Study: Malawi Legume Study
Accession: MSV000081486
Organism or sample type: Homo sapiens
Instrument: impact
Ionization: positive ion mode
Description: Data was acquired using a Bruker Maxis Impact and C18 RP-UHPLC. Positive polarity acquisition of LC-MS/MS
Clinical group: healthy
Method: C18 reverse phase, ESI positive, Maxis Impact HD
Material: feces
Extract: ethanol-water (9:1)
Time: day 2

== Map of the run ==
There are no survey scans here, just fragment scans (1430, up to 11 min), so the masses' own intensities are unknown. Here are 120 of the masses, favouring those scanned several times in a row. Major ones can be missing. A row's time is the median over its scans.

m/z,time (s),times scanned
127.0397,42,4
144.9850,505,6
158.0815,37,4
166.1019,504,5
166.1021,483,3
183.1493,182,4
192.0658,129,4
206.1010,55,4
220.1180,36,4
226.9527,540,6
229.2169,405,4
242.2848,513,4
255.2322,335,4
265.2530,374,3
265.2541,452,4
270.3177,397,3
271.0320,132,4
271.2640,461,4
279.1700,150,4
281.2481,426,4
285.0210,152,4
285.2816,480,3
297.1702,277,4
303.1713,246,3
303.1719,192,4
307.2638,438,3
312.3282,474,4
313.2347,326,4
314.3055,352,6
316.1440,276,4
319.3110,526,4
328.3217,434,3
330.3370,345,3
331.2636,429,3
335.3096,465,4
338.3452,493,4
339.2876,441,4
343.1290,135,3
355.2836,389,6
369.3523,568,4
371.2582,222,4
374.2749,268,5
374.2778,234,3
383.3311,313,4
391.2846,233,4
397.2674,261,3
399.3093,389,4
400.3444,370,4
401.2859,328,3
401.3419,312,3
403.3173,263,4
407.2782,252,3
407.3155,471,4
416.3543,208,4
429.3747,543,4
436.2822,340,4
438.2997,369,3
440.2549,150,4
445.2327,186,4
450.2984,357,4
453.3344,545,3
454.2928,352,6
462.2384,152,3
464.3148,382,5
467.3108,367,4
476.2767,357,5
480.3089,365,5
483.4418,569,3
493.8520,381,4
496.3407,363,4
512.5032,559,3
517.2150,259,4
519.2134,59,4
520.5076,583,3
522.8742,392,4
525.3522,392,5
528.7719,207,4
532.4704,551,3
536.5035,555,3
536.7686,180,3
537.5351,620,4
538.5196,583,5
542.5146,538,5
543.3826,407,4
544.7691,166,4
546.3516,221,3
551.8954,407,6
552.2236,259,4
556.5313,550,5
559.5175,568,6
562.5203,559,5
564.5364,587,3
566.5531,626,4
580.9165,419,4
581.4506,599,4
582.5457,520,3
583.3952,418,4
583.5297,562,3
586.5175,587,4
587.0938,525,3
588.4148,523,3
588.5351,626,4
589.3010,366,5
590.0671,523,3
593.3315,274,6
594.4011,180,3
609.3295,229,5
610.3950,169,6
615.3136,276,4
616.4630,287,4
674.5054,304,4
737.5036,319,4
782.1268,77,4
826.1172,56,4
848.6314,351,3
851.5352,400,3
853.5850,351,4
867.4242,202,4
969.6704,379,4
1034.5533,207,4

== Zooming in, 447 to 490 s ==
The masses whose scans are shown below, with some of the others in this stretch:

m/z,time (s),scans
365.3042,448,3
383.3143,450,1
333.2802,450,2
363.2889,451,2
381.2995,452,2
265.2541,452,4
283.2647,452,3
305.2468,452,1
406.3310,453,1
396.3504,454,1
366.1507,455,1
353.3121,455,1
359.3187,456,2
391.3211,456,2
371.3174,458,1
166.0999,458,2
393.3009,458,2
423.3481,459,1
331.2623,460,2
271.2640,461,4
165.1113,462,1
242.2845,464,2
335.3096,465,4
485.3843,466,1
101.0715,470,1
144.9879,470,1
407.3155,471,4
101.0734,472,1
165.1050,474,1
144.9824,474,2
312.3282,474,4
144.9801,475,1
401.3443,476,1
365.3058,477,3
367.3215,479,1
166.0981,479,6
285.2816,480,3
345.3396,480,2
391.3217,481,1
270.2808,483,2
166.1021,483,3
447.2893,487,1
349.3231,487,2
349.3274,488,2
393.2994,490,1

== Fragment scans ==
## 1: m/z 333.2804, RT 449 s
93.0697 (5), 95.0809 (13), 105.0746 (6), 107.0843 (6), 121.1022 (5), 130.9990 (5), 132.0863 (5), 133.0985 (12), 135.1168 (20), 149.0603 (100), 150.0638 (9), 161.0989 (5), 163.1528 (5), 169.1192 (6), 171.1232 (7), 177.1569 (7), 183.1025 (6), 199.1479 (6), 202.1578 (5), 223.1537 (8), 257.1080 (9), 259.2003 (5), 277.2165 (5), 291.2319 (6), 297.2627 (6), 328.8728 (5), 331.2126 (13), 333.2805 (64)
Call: Ion formula probably C20H38NaO2+. Another ion of the same compound would help confirm this.

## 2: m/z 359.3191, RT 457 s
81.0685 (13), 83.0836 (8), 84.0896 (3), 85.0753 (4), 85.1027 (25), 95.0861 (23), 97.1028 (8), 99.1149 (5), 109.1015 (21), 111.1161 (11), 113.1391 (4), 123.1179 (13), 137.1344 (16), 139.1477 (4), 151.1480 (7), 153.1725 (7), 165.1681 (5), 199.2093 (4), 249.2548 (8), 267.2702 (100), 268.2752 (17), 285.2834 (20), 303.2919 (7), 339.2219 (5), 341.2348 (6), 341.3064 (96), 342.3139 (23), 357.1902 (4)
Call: Probably MG 18:0, C21H42O4, as [M+H]+.
Annotated peaks: 341.3064 C21H41O3+ (loss of H2O) | 303.2919 C18H39O3+ (loss of C3H4O) | 267.2702 C18H35O+ (loss of C3H8O3) | 249.2548 C18H33+ | 151.1480 C11H19+ | 139.1477 C10H19+ | 123.1179 C9H15+ | 111.1161 C8H15+ | 109.1015 C8H13+ | 97.1028 C7H13+ | 95.0861 C7H11+ | 85.1027 C6H13+ | 81.0685 C6H9+

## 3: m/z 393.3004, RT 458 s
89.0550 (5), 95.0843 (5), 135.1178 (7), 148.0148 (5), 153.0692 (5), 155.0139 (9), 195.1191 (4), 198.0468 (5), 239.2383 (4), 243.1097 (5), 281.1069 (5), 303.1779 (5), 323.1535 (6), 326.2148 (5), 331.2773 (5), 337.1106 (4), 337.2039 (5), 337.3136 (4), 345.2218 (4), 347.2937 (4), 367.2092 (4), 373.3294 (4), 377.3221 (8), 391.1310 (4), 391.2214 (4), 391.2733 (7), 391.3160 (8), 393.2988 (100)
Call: Ion formula probably C24H41O4+.

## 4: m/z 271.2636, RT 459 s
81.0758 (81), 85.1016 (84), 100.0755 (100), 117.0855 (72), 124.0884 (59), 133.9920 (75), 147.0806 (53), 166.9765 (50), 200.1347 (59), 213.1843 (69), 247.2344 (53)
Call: Ion formula probably C17H35O2+. A better scan would help confirm this.

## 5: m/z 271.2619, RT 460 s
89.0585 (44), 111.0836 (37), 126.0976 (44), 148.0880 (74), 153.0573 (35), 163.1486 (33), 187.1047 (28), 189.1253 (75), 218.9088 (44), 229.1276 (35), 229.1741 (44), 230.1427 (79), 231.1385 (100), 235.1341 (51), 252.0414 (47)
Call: Ion formula probably C17H35O2+. A better scan would help confirm this.

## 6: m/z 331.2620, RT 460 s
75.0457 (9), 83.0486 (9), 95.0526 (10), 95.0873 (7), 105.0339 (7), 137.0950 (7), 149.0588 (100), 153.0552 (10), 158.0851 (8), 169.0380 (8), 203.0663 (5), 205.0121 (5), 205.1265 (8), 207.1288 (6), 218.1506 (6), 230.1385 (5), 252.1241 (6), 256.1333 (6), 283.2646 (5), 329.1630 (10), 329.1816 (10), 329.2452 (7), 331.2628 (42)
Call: Ion formula probably C22H35O2+. A better scan would help confirm this.
Annotated peaks: 331.2628 C22H35O2+ (precursor) | 149.0588 C9H9O2+ | 137.0950 C9H13O+ | 105.0339 C7H5O+ | 95.0873 C7H11+ | 83.0486 C5H7O+ | 75.0457 C3H7O2+

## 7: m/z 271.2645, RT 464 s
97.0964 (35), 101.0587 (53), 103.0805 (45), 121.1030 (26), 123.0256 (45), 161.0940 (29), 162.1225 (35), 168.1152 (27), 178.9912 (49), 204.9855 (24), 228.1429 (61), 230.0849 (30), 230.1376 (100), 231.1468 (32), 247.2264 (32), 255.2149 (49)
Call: Ion formula probably C17H35O2+. A better scan would help confirm this.

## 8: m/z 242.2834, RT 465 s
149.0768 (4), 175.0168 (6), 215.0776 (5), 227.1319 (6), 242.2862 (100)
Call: Ion formula probably C16H36N+.

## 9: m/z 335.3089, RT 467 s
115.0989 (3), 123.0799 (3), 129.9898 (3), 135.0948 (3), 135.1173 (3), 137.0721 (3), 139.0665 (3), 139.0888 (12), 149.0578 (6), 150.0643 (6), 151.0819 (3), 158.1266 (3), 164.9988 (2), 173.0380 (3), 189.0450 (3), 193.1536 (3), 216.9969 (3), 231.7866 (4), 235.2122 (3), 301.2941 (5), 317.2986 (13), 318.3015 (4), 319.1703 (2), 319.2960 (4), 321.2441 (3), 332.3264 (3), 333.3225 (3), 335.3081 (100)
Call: Ion formula probably C21H39N2O+. A better scan would help confirm this.

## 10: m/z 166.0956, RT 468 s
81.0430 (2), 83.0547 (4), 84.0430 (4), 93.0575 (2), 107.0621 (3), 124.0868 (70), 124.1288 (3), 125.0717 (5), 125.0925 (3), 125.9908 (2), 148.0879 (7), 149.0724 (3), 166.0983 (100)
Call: C8H12N3O+; most likely C8H11N3O as [M+H]+. No structure assigned.
Structure candidates for C8H11N3O [M+H]+, most likely first: CC(=O)Nc1ccc(C)c(N)n1 (in silico): 0.08 | CC(=O)Nc1cc(C)cc(N)n1 (in silico): 0.04 | CC(=O)Nc1nc(N)ccc1C (in silico): 0.03 | not listed: 0.85
Annotated peaks: 166.0983 C8H12N3O+ (precursor) | 148.0879 C8H10N3+ (loss of H2O) | 125.0717 C6H9N2O+ (loss of C2H3N) | 124.0868 C6H10N3+ (loss of C2H2O) | 84.0430 C4H6NO+ (loss of C4H6N2)

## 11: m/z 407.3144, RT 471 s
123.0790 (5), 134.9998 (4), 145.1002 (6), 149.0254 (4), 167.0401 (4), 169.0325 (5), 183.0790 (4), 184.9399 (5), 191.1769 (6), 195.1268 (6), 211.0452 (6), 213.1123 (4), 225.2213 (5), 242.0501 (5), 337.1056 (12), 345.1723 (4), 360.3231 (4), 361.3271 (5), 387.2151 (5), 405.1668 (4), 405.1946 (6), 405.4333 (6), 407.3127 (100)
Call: Ion formula probably C23H44NaO4+. Another ion of the same compound would help confirm this.

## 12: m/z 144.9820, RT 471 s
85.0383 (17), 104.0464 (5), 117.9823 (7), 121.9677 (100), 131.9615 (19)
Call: Ion formula probably C5H2N2NaS+. A better scan would help confirm this. Much of the strong signal is not assigned to this ion.

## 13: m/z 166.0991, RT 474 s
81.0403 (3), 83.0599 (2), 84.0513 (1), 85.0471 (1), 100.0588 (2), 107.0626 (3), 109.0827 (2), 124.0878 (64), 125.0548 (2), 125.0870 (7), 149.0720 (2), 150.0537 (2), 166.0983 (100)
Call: C8H12N3O+; most likely C8H11N3O as [M+H]+. No structure assigned. A better scan would help confirm this.
Annotated peaks: 166.0983 C8H12N3O+ (precursor) | 124.0878 C6H10N3+ (loss of C2H2O)

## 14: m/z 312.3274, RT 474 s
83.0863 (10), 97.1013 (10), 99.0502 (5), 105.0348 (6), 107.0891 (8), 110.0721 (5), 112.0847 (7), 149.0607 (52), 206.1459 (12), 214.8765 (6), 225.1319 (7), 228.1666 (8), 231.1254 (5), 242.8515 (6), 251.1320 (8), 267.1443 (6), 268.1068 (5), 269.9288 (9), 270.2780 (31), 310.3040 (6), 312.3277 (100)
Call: Ion formula probably C20H42NO+. A better scan would help confirm this.

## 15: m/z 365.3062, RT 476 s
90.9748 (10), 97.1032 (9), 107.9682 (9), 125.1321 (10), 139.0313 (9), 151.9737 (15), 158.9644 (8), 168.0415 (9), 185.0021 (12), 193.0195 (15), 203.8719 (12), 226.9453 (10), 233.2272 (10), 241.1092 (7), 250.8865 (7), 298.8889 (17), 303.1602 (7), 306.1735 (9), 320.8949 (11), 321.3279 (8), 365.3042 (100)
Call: Ion formula probably C21H42NaO3+. Another ion of the same compound would help confirm this.

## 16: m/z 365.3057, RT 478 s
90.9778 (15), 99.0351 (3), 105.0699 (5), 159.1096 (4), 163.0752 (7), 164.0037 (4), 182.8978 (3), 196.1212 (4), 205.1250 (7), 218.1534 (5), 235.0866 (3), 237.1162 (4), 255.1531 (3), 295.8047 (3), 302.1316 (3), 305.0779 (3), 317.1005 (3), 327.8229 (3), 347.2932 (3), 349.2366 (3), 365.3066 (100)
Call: Ion formula probably C21H42NaO3+. Another ion of the same compound would help confirm this.

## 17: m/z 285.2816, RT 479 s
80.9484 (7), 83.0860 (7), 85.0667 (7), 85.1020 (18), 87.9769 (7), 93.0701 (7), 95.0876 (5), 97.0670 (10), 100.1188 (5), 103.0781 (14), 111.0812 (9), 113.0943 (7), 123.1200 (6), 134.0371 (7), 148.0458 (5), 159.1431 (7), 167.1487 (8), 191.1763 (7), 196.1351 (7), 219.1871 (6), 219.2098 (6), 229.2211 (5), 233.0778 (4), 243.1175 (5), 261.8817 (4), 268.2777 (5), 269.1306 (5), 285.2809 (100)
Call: Ion formula probably C18H37O2+. A better scan would help confirm this.

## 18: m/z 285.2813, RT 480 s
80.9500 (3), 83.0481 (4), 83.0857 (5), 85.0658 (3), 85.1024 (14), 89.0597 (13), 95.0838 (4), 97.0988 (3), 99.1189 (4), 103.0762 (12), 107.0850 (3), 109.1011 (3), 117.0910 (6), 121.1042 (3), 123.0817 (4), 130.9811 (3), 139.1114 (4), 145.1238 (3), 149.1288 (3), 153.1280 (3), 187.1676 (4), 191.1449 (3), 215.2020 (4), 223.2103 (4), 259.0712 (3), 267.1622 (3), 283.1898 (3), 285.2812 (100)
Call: Ion formula probably C18H37O2+.
Structure candidates for C18H36O2 [M+H]+, most likely first: stearic acid, CCCCCCCCCCCCCCCCCC(=O)O: 0.08 | ethyl hexadecanoate, CCCCCCCCCCCCCCCC(=O)OCC: 0.04 | not listed: 0.88
Annotated peaks: 285.2812 C18H37O2+ (precursor) | 215.2020 C13H27O2+ (loss of C5H10) | 187.1676 C11H23O2+ (loss of C7H14) | 153.1280 C10H17O+ | 145.1238 C8H17O2+ | 139.1114 C9H15O+ | 117.0910 C6H13O2+ | 109.1011 C8H13+ | 107.0850 C8H11+ | 103.0762 C5H11O2+ | 95.0838 C7H11+ | 85.1024 C6H13+ | 85.0658 C5H9O+ | 83.0857 C6H11+ | 83.0481 C5H7O+

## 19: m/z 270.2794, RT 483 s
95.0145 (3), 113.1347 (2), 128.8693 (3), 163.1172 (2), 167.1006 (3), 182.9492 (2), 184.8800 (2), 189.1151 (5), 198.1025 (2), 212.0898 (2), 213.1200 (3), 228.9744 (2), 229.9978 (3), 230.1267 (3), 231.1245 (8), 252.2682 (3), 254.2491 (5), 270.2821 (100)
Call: The ion is C17H36NO+. A better scan would help confirm this.

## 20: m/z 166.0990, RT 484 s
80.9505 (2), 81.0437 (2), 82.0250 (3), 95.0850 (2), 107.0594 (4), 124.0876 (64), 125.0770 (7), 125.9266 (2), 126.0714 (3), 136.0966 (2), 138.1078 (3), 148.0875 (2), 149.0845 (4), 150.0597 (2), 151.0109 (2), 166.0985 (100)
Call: C8H12N3O+; most likely C8H11N3O as [M+H]+. No structure assigned. Likely class: Organonitrogen compounds. A better scan would help confirm this.
Structure candidates for C8H11N3O [M+H]+, most likely first: N-(2,5-dimethylpyrimidin-4-yl)acetamide, CC(=O)Nc1nc(C)ncc1C (in silico): 0.07 | N-(2,6-dimethylpyrimidin-4-yl)acetamide, CC(=O)Nc1cc(C)nc(C)n1 (in silico): 0.06 | N-(4,6-dimethylpyrimidin-2-yl)acetamide, CC(=O)Nc1nc(C)cc(C)n1: 0.05 | not listed: 0.82
Annotated peaks: 166.0985 C8H12N3O+ (precursor) | 124.0876 C6H10N3+ (loss of C2H2O) | 107.0594 C6H7N2+ (loss of C2H5NO)

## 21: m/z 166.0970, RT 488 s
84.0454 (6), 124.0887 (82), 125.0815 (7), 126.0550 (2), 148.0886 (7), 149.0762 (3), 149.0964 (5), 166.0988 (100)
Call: C8H12N3O+; most likely C8H11N3O as [M+H]+. No structure assigned.

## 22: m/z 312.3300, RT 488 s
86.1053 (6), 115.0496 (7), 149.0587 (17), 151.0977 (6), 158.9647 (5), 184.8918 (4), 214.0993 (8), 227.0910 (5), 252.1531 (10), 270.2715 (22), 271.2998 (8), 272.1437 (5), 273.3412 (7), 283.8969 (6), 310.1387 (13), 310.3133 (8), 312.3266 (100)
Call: Ion formula probably C20H42NO+. A better scan would help confirm this.

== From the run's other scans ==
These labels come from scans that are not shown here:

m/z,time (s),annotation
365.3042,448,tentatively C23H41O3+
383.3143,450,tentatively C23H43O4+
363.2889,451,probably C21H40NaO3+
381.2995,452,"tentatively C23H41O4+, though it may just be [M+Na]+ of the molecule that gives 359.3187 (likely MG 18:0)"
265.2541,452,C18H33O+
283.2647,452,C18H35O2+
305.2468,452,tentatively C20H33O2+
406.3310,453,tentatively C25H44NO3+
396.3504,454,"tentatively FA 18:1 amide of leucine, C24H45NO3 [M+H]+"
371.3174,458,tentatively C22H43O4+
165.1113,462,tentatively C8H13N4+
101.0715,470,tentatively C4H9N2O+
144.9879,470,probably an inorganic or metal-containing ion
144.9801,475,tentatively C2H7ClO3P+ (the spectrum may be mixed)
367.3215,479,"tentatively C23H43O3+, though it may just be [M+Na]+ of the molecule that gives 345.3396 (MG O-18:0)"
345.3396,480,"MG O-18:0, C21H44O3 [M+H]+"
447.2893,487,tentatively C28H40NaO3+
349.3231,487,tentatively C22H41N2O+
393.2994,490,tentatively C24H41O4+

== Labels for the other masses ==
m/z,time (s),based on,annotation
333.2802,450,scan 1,tentatively C20H38NaO2+
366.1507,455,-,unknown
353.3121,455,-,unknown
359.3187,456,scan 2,"likely MG 18:0, C21H42O4 [M+H]+"
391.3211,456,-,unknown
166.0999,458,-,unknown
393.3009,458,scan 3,tentatively C24H41O4+
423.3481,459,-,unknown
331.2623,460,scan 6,tentatively C22H35O2+
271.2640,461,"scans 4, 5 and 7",tentatively C17H35O2+
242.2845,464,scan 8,tentatively C16H36N+
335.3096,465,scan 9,tentatively C21H39N2O+
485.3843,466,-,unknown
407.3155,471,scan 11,tentatively C23H44NaO4+
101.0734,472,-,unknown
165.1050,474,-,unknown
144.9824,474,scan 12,tentatively C5H2N2NaS+ (the spectrum may be mixed)
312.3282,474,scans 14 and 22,tentatively C20H42NO+
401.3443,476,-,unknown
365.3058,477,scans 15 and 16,tentatively C21H42NaO3+
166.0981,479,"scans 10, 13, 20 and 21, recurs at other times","probably C8H11N3O [M+H]+ (perhaps background, or a peak's tail)"
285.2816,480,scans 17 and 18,tentatively C18H37O2+
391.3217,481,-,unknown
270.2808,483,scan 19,probably C17H36NO+
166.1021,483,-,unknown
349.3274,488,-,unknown